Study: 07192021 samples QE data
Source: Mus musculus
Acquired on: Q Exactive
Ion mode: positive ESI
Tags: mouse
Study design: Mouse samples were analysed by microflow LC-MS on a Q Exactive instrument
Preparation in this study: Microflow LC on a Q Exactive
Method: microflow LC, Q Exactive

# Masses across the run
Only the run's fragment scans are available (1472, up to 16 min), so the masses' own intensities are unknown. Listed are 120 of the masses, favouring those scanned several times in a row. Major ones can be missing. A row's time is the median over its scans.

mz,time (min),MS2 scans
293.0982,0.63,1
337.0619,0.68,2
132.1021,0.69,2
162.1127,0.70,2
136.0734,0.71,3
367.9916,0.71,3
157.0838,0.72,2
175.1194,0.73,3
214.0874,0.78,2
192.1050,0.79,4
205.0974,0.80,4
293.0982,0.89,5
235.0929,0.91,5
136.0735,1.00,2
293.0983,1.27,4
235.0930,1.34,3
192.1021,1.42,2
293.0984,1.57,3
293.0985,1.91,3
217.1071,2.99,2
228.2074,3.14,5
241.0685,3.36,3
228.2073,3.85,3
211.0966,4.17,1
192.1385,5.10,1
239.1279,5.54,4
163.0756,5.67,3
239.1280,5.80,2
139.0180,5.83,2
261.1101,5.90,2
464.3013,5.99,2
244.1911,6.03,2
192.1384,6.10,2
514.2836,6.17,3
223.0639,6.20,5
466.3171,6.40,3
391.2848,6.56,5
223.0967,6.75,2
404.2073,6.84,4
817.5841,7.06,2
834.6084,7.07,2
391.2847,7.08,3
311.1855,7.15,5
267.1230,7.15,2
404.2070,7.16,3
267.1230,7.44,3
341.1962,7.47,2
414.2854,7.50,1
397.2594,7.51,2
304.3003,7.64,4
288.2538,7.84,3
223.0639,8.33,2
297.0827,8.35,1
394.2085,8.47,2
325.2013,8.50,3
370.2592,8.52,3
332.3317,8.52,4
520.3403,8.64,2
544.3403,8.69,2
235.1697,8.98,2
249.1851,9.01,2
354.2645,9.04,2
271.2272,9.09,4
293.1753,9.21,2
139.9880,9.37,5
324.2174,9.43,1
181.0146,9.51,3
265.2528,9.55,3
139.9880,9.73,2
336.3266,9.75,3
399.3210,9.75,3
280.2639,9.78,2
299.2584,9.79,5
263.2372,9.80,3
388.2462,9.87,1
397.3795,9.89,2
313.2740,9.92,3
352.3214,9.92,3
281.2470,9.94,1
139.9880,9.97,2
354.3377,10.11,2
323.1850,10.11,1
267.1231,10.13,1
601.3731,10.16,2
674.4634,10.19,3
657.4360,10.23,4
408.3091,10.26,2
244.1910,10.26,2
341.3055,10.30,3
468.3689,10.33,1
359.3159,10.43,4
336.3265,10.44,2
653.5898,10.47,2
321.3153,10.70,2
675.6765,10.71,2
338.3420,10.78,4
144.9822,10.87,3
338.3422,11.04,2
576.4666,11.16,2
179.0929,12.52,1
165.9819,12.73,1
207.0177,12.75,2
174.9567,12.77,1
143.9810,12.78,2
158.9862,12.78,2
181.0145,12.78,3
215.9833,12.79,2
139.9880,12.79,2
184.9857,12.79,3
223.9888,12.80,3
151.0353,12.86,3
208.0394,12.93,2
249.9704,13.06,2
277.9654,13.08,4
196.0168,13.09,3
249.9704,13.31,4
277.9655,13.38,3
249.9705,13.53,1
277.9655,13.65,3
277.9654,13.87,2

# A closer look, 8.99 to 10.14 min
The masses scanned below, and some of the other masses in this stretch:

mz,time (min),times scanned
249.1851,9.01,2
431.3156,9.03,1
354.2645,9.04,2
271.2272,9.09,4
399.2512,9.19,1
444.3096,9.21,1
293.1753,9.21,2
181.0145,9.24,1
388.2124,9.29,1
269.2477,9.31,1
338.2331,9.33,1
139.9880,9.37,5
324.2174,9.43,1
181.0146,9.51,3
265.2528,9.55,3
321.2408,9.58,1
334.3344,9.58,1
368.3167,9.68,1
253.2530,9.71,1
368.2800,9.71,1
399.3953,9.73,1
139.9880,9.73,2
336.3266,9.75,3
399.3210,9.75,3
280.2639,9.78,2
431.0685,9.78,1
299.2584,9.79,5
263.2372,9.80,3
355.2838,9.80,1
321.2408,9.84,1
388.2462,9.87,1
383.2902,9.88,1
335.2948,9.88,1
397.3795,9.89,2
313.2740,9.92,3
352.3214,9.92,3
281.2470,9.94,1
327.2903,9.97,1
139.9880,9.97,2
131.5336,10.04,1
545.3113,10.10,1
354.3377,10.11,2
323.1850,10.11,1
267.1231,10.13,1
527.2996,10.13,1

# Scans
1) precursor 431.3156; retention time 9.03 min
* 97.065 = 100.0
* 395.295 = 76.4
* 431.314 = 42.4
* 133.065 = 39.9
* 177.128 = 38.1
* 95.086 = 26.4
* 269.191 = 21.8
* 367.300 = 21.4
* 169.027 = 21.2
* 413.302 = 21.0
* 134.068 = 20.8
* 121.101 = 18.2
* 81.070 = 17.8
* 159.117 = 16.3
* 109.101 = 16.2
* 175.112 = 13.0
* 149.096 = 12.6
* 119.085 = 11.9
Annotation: C27H42O4, seen as [M+H]+; assigned to CC(CCCC(C)C1CCC2C3C(O)CC4=CC(=O)CCC4(C)C3CCC12C)C(=O)O. Confidence 0.94. Class: Steroids and steroid derivatives.
Ranked candidates for C27H42O4 [M+H]+: CC(CCCC(C)C1CCC2C3C(O)CC4=CC(=O)CCC4(C)C3CCC12C)C(=O)O, p=94% | something else, p=6%
Peak formulas, by exact mass: 81.070: C6H9+ | 95.086: C7H11+ | 97.065: C6H9O+ | 109.101: C8H13+ | 119.085: C9H11+ | 121.101: C9H13+ | 133.065: C9H9O+ | 149.096: C10H13O+ | 159.117: C12H15+ | 175.112: C12H15O+ | 177.128: C12H17O+ | 269.191: C19H25O+ (loss of C8H18O3) | 367.300: C26H39O+ (loss of CH2O2 + H2O) | 395.295: C27H39O2+ (loss of 2 H2O) | 431.314: C27H43O4+ precursor

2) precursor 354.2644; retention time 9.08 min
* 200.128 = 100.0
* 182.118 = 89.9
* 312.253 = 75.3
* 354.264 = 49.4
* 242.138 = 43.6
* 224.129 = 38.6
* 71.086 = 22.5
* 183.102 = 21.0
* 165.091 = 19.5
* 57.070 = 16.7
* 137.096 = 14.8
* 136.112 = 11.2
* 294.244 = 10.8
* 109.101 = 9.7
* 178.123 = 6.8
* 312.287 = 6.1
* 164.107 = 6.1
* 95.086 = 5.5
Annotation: Composition C20H36NO4+; not identified further. Confidence 1.00.
Peak formulas, by exact mass: 57.070: C4H9+ | 71.086: C5H11+ | 95.086: C7H11+ | 109.101: C8H13+ | 136.112: C9H14N+ | 137.096: C9H13O+ | 164.107: C10H14NO+ (loss of C10H22O3) | 165.091: C10H13O2+ (loss of C10H23NO2) | 178.123: C11H16NO+ (loss of C9H20O3) | 182.118: C10H16NO2+ (loss of C10H20O2) | 183.102: C10H15O3+ (loss of C10H21NO) | 200.128: C10H18NO3+ (loss of C10H18O) | 224.129: C12H18NO3+ (loss of C8H18O) | 242.138: C12H20NO4+ (loss of C8H16) | 294.244: C18H32NO2+ (loss of C2H4O2) | 312.253: C18H34NO3+ (loss of C2H2O) | 354.264: C20H36NO4+ precursor

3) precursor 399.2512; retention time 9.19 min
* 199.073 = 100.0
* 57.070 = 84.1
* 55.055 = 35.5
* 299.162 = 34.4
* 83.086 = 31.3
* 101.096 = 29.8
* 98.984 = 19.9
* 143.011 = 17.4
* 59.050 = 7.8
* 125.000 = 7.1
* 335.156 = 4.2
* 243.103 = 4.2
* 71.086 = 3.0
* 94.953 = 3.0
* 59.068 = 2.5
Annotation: C18H39O7P, seen as [M+H]+; assigned to Tri(butoxyethyl)phosphate, CCCCOCCOP(=O)(OCCOCCCC)OCCOCCCC. Confidence 0.97. Class: Organic phosphoric acids and derivatives.
Ranked candidates for C18H39O7P [M+H]+: Tri(butoxyethyl)phosphate, CCCCOCCOP(=O)(OCCOCCCC)OCCOCCCC, p=97% | something else, p=3%
Peak formulas, by exact mass: 55.055: C4H7+ | 57.070: C4H9+ (*CCCC) | 59.050: C3H7O+ | 83.086: C6H11+ | 98.984: H4O4P+ | 101.096: C6H13O+ (*CCOCCCC) | 125.000: C2H6O4P+ | 143.011: C2H8O5P+ | 199.073: C6H16O5P+ | 299.162: C12H28O6P+ (*OP(=O)(OCCOCCCC)OCCOCCCC)

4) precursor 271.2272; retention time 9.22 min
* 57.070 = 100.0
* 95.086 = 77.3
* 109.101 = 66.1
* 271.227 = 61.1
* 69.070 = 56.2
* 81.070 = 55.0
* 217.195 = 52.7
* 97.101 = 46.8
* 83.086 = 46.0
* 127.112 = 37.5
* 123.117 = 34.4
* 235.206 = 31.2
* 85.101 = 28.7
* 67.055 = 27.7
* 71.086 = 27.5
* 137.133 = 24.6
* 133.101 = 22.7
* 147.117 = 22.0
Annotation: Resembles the [M+H]+ spectrum of FA 16:1 (m/z 255.2319); the precursor differs by +O. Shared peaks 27, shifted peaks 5. Formula C16H30O3, [M+H]+. Probably an extra oxygen (hydroxylated or oxidized form); the site is not known. The formula is firmer than the structure.
Peak formulas, by exact mass: 57.070: C4H9+ | 67.055: C5H7+ | 69.070: C5H9+ | 71.086: C5H11+ | 81.070: C6H9+ (loss of C10H22O3) | 83.086: C6H11+ (loss of C10H20O3) | 85.101: C6H13+ (loss of C10H18O3) | 95.086: C7H11+ (loss of C9H20O3) | 97.101: C7H13+ (loss of C9H18O3) | 109.101: C8H13+ (loss of C8H18O3) | 123.117: C9H15+ (loss of C7H16O3) | 127.112: C8H15O+ (loss of C8H16O2) | 137.133: C10H17+ (loss of C6H14O3) | 235.206: C16H27O+ (loss of 2 H2O) | 271.227: C16H31O3+ precursor

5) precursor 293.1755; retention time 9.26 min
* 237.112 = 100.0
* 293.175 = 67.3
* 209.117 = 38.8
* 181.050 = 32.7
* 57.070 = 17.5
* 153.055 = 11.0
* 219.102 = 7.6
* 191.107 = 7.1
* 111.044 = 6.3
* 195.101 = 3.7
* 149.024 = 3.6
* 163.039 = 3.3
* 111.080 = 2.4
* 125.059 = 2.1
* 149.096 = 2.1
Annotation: Composition C17H25O4+; not identified further. Confidence 0.99.
Peak formulas, by exact mass: 57.070: C4H9+ | 111.044: C6H7O2+ (loss of C11H18O2) | 153.055: C8H9O3+ (loss of C9H16O) | 181.050: C9H9O4+ (loss of C8H16) | 191.107: C12H15O2+ (loss of C5H10O2) | 209.117: C12H17O3+ (loss of C5H8O) | 219.102: C13H15O3+ (loss of C4H10O) | 237.112: C13H17O4+ (loss of C4H8) | 293.175: C17H25O4+ precursor

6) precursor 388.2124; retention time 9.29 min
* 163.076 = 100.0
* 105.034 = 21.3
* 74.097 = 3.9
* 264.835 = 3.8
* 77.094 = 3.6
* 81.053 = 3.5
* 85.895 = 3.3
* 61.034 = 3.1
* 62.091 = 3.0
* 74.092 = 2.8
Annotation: Composition C22H30NO5+; not identified further. Confidence 0.90.
Peak formulas, by exact mass: 105.034: C7H5O+ | 163.076: C10H11O2+

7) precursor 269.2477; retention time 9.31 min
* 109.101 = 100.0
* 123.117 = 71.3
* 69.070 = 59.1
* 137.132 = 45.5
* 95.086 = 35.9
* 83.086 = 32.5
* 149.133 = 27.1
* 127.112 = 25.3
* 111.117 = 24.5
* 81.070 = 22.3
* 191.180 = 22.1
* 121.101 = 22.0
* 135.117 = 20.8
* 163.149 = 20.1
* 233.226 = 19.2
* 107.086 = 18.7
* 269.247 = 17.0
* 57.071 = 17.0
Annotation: Ion C17H33O2+, likely [M+H]+ of C17H32O2; structure open. Confidence 0.86.
Ranked candidates for C17H32O2 [M+H]+: CC(O)CC1C(C)(O)CCC2C(C)(C)CCCC21C, p=16% | something else, p=84%
Peak formulas, by exact mass: 57.071: C4H9+ | 69.070: C5H9+ | 81.070: C6H9+ (loss of C11H24O2) | 83.086: C6H11+ (loss of C11H22O2) | 95.086: C7H11+ (loss of C10H22O2) | 107.086: C8H11+ | 109.101: C8H13+ (loss of C9H20O2) | 111.117: C8H15+ (loss of C9H18O2) | 121.101: C9H13+ | 123.117: C9H15+ (loss of C8H18O2) | 127.112: C8H15O+ (loss of C9H18O) | 135.117: C10H15+ | 137.132: C10H17+ (loss of C7H16O2) | 191.180: C14H23+ | 233.226: C17H29+ (loss of 2 H2O) | 269.247: C17H33O2+ precursor

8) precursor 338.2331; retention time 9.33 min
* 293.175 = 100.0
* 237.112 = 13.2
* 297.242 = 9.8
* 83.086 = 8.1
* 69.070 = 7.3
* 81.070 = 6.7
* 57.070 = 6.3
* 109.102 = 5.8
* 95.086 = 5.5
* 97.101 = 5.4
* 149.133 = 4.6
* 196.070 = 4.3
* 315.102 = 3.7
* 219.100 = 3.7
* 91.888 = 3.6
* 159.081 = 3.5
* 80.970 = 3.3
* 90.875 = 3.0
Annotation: Level 4: C19H32NO4+.
Peak formulas, by exact mass: 57.070: C4H9+ | 69.070: C5H9+ | 81.070: C6H9+ | 83.086: C6H11+ | 95.086: C7H11+ | 97.101: C7H13+ | 109.102: C8H13+ | 149.133: C11H17+ (loss of C8H15NO4) | 237.112: C13H17O4+ (loss of C6H15N) | 293.175: C17H25O4+ (loss of C2H7N)

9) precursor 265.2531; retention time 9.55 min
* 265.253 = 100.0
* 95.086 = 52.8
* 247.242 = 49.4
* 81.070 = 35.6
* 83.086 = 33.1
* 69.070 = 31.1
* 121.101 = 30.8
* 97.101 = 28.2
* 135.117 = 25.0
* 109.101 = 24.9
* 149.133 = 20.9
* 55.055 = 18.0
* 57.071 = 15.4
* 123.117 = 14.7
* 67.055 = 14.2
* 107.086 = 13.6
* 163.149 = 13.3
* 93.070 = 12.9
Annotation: Composition C18H33O+; not identified further. Confidence 1.00. Class: Fatty Acyls.
Peak formulas, by exact mass: 55.055: C4H7+ | 57.071: C4H9+ | 67.055: C5H7+ (loss of C13H26O) | 69.070: C5H9+ (loss of C13H24O) | 81.070: C6H9+ (loss of C12H24O) | 83.086: C6H11+ (loss of C12H22O) | 93.070: C7H9+ (loss of C11H24O) | 95.086: C7H11+ (loss of C11H22O) | 97.101: C7H13+ (loss of C11H20O) | 107.086: C8H11+ (loss of C10H22O) | 109.101: C8H13+ (loss of C10H20O) | 121.101: C9H13+ (loss of C9H20O) | 123.117: C9H15+ (loss of C9H18O) | 135.117: C10H15+ (loss of C8H18O) | 149.133: C11H17+ (loss of C7H16O) | 163.149: C12H19+ (loss of C6H14O) | 247.242: C18H31+ (loss of H2O) | 265.253: C18H33O+ precursor

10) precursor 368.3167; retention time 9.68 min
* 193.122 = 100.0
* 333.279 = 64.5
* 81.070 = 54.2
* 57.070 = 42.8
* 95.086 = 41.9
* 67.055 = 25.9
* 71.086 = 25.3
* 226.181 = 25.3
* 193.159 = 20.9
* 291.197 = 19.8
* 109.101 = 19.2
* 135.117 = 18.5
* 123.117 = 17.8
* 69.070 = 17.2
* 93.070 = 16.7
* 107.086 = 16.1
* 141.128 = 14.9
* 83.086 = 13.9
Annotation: Composition C22H42NO3+; not identified further. Confidence 0.98.
Peak formulas, by exact mass: 57.070: C4H9+ | 67.055: C5H7+ | 69.070: C5H9+ | 71.086: C5H11+ | 81.070: C6H9+ | 83.086: C6H11+ | 93.070: C7H9+ | 95.086: C7H11+ | 107.086: C8H11+ | 109.101: C8H13+ | 123.117: C9H15+ | 135.117: C10H15+ | 141.128: C9H17O+ | 193.122: C12H17O2+ | 193.159: C13H21O+ (loss of C9H21NO2) | 226.181: C13H24NO2+ (loss of C9H18O) | 333.279: C22H37O2+ (loss of H2O + NH3)

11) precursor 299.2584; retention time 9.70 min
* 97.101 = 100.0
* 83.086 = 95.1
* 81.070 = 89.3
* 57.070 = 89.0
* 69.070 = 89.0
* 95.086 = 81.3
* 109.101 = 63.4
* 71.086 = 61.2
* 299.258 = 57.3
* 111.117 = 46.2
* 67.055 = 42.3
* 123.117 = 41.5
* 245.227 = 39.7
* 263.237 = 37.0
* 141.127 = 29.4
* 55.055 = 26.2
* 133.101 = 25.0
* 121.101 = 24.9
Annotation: Composition C18H35O3+; not identified further. Confidence 1.00. Class: Fatty Acyls.
Peak formulas, by exact mass: 55.055: C4H7+ | 57.070: C4H9+ | 67.055: C5H7+ | 69.070: C5H9+ | 71.086: C5H11+ | 81.070: C6H9+ | 83.086: C6H11+ | 95.086: C7H11+ | 97.101: C7H13+ | 109.101: C8H13+ (loss of C10H22O3) | 111.117: C8H15+ (loss of C10H20O3) | 121.101: C9H13+ | 123.117: C9H15+ (loss of C9H20O3) | 133.101: C10H13+ | 141.127: C9H17O+ (loss of C9H18O2) | 245.227: C18H29+ (loss of 3 H2O) | 263.237: C18H31O+ (loss of 2 H2O) | 299.258: C18H35O3+ precursor

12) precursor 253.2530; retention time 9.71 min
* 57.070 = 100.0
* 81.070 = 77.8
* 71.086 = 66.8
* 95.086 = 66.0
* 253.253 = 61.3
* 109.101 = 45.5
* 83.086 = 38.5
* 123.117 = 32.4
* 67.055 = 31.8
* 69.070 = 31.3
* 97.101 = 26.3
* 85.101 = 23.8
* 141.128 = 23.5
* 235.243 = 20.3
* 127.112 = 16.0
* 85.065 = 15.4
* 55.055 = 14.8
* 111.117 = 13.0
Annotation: Composition C17H33O+; not identified further. Confidence 1.00. Class: Fatty Acyls.
Peak formulas, by exact mass: 55.055: C4H7+ (loss of C13H26O) | 57.070: C4H9+ (loss of C13H24O) | 67.055: C5H7+ (loss of C12H26O) | 69.070: C5H9+ (loss of C12H24O) | 71.086: C5H11+ (loss of C12H22O) | 81.070: C6H9+ (loss of C11H24O) | 83.086: C6H11+ (loss of C11H22O) | 85.065: C5H9O+ (loss of C12H24) | 85.101: C6H13+ (loss of C11H20O) | 95.086: C7H11+ (loss of C10H22O) | 97.101: C7H13+ (loss of C10H20O) | 109.101: C8H13+ (loss of C9H20O) | 111.117: C8H15+ (loss of C9H18O) | 123.117: C9H15+ (loss of C8H18O) | 127.112: C8H15O+ (loss of C9H18) | 141.128: C9H17O+ (loss of C8H16) | 235.243: C17H31+ (loss of H2O) | 253.253: C17H33O+ precursor

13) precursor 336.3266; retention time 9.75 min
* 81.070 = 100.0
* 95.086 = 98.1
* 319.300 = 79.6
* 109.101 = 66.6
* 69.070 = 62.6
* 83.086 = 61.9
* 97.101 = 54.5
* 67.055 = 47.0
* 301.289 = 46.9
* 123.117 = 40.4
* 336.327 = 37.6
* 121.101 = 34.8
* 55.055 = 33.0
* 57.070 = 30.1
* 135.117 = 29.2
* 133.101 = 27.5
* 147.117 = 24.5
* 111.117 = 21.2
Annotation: Composition C22H42NO+; not identified further. Confidence 0.99.
Peak formulas, by exact mass: 55.055: C4H7+ | 57.070: C4H9+ | 67.055: C5H7+ | 69.070: C5H9+ | 81.070: C6H9+ | 83.086: C6H11+ | 95.086: C7H11+ | 97.101: C7H13+ | 109.101: C8H13+ | 111.117: C8H15+ | 121.101: C9H13+ | 123.117: C9H15+ | 133.101: C10H13+ | 135.117: C10H15+ | 147.117: C11H15+ | 301.289: C22H37+ (loss of H2O + NH3) | 319.300: C22H39O+ (loss of NH3) | 336.327: C22H42NO+ precursor

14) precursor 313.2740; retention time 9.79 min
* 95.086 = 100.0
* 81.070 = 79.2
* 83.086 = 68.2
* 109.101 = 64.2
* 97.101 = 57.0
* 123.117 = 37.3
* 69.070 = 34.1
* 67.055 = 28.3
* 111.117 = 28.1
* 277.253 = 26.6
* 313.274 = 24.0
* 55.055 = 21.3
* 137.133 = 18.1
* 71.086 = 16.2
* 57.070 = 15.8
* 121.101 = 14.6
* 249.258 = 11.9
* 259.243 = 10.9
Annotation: Ion C19H37O3+, likely [M+H]+ of C19H36O3; structure open. Confidence 0.81. Class: Fatty Acyls.
Peak formulas, by exact mass: 55.055: C4H7+ | 57.070: C4H9+ | 67.055: C5H7+ | 69.070: C5H9+ | 71.086: C5H11+ | 81.070: C6H9+ | 83.086: C6H11+ | 95.086: C7H11+ | 97.101: C7H13+ | 109.101: C8H13+ | 111.117: C8H15+ | 121.101: C9H13+ | 123.117: C9H15+ (loss of C10H22O3) | 137.133: C10H17+ (loss of C9H20O3) | 249.258: C18H33+ (loss of CH2O2 + H2O) | 259.243: C19H31+ (loss of 3 H2O) | 277.253: C19H33O+ (loss of 2 H2O) | 313.274: C19H37O3+ precursor

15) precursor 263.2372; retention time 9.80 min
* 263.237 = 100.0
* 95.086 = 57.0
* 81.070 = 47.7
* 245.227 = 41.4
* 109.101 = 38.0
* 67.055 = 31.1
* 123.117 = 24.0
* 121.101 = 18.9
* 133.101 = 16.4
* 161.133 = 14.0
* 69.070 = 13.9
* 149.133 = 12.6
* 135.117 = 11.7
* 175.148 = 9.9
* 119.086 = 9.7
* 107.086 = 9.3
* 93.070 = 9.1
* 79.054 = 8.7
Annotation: Composition C18H31O+; not identified further. Confidence 1.00. Class: Fatty Acyls.
Peak formulas, by exact mass: 67.055: C5H7+ (loss of C13H24O) | 69.070: C5H9+ (loss of C13H22O) | 79.054: C6H7+ (loss of C12H24O) | 81.070: C6H9+ (loss of C12H22O) | 93.070: C7H9+ (loss of C11H22O) | 95.086: C7H11+ (loss of C11H20O) | 107.086: C8H11+ (loss of C10H20O) | 109.101: C8H13+ (loss of C10H18O) | 119.086: C9H11+ (loss of C9H20O) | 121.101: C9H13+ (loss of C9H18O) | 123.117: C9H15+ (loss of C9H16O) | 133.101: C10H13+ (loss of C8H18O) | 135.117: C10H15+ (loss of C8H16O) | 149.133: C11H17+ (loss of C7H14O) | 161.133: C12H17+ (loss of C6H14O) | 175.148: C13H19+ (loss of C5H12O) | 245.227: C18H29+ (loss of H2O) | 263.237: C18H31O+ precursor

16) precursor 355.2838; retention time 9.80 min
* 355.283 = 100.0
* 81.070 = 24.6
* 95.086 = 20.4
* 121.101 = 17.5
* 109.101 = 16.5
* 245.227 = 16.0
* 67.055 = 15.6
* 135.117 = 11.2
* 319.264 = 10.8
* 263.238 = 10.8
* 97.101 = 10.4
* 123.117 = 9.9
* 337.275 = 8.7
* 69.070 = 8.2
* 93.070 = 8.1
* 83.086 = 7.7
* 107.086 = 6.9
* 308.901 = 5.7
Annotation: Composition C21H39O4+; not identified further. Confidence 1.00.
Ranked candidates for C21H40O5 [M+H-H2O]+: 11-hydroxyhenicosanedioic acid, O=C(O)CCCCCCCCCC(O)CCCCCCCCCC(=O)O, p=11% | something else, p=89%
Peak formulas, by exact mass: 67.055: C5H7+ | 69.070: C5H9+ | 81.070: C6H9+ | 83.086: C6H11+ | 93.070: C7H9+ | 95.086: C7H11+ | 97.101: C7H13+ | 107.086: C8H11+ | 109.101: C8H13+ | 121.101: C9H13+ | 123.117: C9H15+ | 135.117: C10H15+ | 245.227: C18H29+ | 263.238: C18H31O+ (loss of C3H8O3) | 319.264: C21H35O2+ (loss of 2 H2O) | 337.275: C21H37O3+ (loss of H2O) | 355.283: C21H39O4+ precursor

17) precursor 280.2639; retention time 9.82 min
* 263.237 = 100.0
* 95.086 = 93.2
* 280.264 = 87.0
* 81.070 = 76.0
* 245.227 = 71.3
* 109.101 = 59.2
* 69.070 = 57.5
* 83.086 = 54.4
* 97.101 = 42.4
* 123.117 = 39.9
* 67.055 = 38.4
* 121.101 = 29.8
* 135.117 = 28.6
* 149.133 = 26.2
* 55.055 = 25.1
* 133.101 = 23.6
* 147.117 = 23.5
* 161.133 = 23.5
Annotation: Composition C18H34NO+; not identified further. Confidence 1.00. Class: Fatty Acyls.
Peak formulas, by exact mass: 55.055: C4H7+ | 67.055: C5H7+ | 69.070: C5H9+ | 81.070: C6H9+ (loss of C12H25NO) | 83.086: C6H11+ (loss of C12H23NO) | 95.086: C7H11+ (loss of C11H23NO) | 97.101: C7H13+ (loss of C11H21NO) | 109.101: C8H13+ (loss of C10H21NO) | 121.101: C9H13+ (loss of C9H21NO) | 123.117: C9H15+ (loss of C9H19NO) | 133.101: C10H13+ | 135.117: C10H15+ (loss of C8H19NO) | 147.117: C11H15+ | 149.133: C11H17+ (loss of C7H17NO) | 245.227: C18H29+ (loss of H2O + NH3) | 263.237: C18H31O+ (loss of NH3) | 280.264: C18H34NO+ precursor

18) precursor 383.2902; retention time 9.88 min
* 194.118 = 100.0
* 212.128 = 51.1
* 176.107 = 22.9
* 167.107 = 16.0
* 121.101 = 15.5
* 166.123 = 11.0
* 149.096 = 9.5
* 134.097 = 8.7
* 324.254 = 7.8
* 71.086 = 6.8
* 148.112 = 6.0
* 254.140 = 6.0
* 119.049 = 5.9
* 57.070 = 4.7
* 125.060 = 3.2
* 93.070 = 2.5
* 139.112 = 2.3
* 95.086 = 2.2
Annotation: Ion C21H39N2O4+, likely [M+NH4]+ of C21H35NO4; structure open. Confidence 0.98.
Peak formulas, by exact mass: 57.070: C4H9+ | 71.086: C5H11+ | 119.049: C8H7O+ | 121.101: C9H13+ | 134.097: C9H12N+ | 148.112: C10H14N+ | 149.096: C10H13O+ | 166.123: C10H16NO+ | 167.107: C10H15O2+ | 176.107: C11H14NO+ | 194.118: C11H16NO2+ (loss of C10H23NO2) | 212.128: C11H18NO3+ (loss of C10H21NO) | 324.254: C19H34NO3+ (loss of C2H5NO)

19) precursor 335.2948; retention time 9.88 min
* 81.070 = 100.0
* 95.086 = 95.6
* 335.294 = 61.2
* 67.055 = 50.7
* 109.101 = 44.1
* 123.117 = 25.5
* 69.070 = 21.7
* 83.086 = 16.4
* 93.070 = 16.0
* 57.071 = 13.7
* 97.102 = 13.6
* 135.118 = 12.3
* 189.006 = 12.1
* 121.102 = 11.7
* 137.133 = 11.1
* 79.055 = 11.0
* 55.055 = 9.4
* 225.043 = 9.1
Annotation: Composition C22H39O2+; not identified further. Confidence 1.00. Class: Fatty Acyls.
Peak formulas, by exact mass: 55.055: C4H7+ | 57.071: C4H9+ | 67.055: C5H7+ | 69.070: C5H9+ | 79.055: C6H7+ | 81.070: C6H9+ | 83.086: C6H11+ | 93.070: C7H9+ | 95.086: C7H11+ | 97.102: C7H13+ | 109.101: C8H13+ | 121.102: C9H13+ | 123.117: C9H15+ | 135.118: C10H15+ | 137.133: C10H17+ (loss of C12H22O2) | 335.294: C22H39O2+ precursor

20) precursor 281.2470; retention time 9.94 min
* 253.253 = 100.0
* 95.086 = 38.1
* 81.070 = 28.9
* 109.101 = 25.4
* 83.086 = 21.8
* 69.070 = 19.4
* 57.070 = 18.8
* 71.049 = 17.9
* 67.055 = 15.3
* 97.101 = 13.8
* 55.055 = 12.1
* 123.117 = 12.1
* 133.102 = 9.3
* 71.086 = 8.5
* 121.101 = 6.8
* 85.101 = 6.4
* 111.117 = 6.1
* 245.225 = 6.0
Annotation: Composition C18H33O2+; not identified further. Confidence 1.00.
Peak formulas, by exact mass: 55.055: C4H7+ | 57.070: C4H9+ | 67.055: C5H7+ | 69.070: C5H9+ | 71.049: C4H7O+ | 71.086: C5H11+ | 81.070: C6H9+ | 83.086: C6H11+ (loss of C12H22O2) | 85.101: C6H13+ (loss of C12H20O2) | 95.086: C7H11+ (loss of C11H22O2) | 97.101: C7H13+ (loss of C11H20O2) | 109.101: C8H13+ (loss of C10H20O2) | 111.117: C8H15+ (loss of C10H18O2) | 121.101: C9H13+ (loss of C9H20O2) | 123.117: C9H15+ (loss of C9H18O2) | 133.102: C10H13+ | 253.253: C17H33O+ (loss of CO)

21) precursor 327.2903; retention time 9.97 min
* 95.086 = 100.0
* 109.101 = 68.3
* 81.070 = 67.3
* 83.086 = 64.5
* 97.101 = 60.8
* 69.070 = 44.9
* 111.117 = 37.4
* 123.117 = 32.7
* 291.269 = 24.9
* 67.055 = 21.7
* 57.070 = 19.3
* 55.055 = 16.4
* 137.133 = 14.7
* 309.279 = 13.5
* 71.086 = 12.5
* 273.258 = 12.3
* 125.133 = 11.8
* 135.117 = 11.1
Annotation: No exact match. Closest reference: MG 18:1 ([M+H-H2O]+ 339.2894), shifted by -12.0000 (-C). 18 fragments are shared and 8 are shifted. Ion formula C20H39O3+. The link is tentative.
Peak formulas, by exact mass: 55.055: C4H7+ | 57.070: C4H9+ | 67.055: C5H7+ | 69.070: C5H9+ | 71.086: C5H11+ | 81.070: C6H9+ | 83.086: C6H11+ | 95.086: C7H11+ | 97.101: C7H13+ | 109.101: C8H13+ | 111.117: C8H15+ | 123.117: C9H15+ | 125.133: C9H17+ | 135.117: C10H15+ | 137.133: C10H17+ (loss of C10H22O3) | 309.279: C20H37O2+ (loss of H2O)

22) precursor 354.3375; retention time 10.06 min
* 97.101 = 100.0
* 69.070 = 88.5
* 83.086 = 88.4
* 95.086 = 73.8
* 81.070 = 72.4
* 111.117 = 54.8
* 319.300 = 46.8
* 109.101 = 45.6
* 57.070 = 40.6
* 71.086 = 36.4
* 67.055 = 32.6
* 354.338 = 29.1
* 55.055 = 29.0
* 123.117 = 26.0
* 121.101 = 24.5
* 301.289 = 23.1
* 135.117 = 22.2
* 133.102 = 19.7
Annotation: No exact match. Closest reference: FA 22:1 amide ([M+H]+ 338.3417), shifted by +15.9949 (+O). (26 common, 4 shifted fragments) Ion C22H44NO2+, neutral C22H43NO2. Probably an extra oxygen (hydroxylated or oxidized form); the site is not known. The link is tentative.
Peak formulas, by exact mass: 55.055: C4H7+ | 57.070: C4H9+ | 67.055: C5H7+ | 69.070: C5H9+ | 71.086: C5H11+ | 81.070: C6H9+ | 83.086: C6H11+ | 95.086: C7H11+ | 97.101: C7H13+ | 109.101: C8H13+ | 111.117: C8H15+ | 121.101: C9H13+ | 123.117: C9H15+ | 135.117: C10H15+ | 319.300: C22H39O+ (loss of H2O + NH3) | 354.338: C22H44NO2+ precursor

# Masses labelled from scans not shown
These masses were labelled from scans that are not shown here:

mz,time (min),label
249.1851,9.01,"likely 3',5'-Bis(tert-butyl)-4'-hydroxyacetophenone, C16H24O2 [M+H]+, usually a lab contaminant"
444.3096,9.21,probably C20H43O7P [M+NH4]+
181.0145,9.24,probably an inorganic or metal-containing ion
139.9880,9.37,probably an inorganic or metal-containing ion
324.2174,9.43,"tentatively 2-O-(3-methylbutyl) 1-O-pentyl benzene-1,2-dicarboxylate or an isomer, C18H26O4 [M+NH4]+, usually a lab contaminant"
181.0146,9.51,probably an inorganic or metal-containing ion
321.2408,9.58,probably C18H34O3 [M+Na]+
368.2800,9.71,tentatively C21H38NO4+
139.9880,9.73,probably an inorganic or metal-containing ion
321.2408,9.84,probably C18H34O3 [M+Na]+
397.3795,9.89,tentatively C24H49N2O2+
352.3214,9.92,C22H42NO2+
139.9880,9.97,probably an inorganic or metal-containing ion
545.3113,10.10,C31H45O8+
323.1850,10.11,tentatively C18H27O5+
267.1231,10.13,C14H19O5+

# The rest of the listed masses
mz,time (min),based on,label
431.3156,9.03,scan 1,"CC(CCCC(C)C1CCC2C3C(O)CC4=CC(=O)CCC4(C)C3CCC12C)C(=O)O, C27H42O4 [M+H]+"
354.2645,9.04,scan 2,C20H36NO4+
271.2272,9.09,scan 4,probably C16H30O3 [M+H]+
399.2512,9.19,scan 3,"Tri(butoxyethyl)phosphate, C18H39O7P [M+H]+, usually a lab contaminant"
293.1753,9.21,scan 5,C17H25O4+
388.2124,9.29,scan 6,C22H30NO5+
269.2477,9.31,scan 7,probably C17H32O2 [M+H]+
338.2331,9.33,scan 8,C19H32NO4+
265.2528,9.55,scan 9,C18H33O+
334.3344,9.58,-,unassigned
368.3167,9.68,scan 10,C22H42NO3+
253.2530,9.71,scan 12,C17H33O+
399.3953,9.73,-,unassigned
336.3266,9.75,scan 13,C22H42NO+
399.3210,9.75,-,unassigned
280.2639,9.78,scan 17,C18H34NO+
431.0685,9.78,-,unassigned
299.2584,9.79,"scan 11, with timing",probably [M+H]+ of the molecule that gives 321.2408 (C18H34O3)
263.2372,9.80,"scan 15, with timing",probably [M+H-2H2O]+ of the molecule that gives 321.2408 (C18H34O3)
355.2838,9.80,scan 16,C21H39O4+
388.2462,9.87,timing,probably [M+Na]+ of the molecule that gives 383.2902 (C21H35NO4)
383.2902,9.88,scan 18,probably C21H35NO4 [M+NH4]+
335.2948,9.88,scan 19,C22H39O2+
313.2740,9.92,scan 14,probably C19H36O3 [M+H]+
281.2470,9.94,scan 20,C18H33O2+
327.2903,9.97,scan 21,C20H39O3+
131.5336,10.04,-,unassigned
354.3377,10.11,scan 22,probably C22H43NO2 [M+H]+
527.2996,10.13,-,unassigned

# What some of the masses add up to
- At 9.84 min, 3 masses probably come from one molecule, C18H34O3: 321.2408 [M+Na]+, 299.2584 [M+H]+ and 263.2372 [M+H-2H2O]+.
- At 9.88 min, 2 masses probably come from one molecule, C21H35NO4: 383.2902 [M+NH4]+ and 388.2462 [M+Na]+.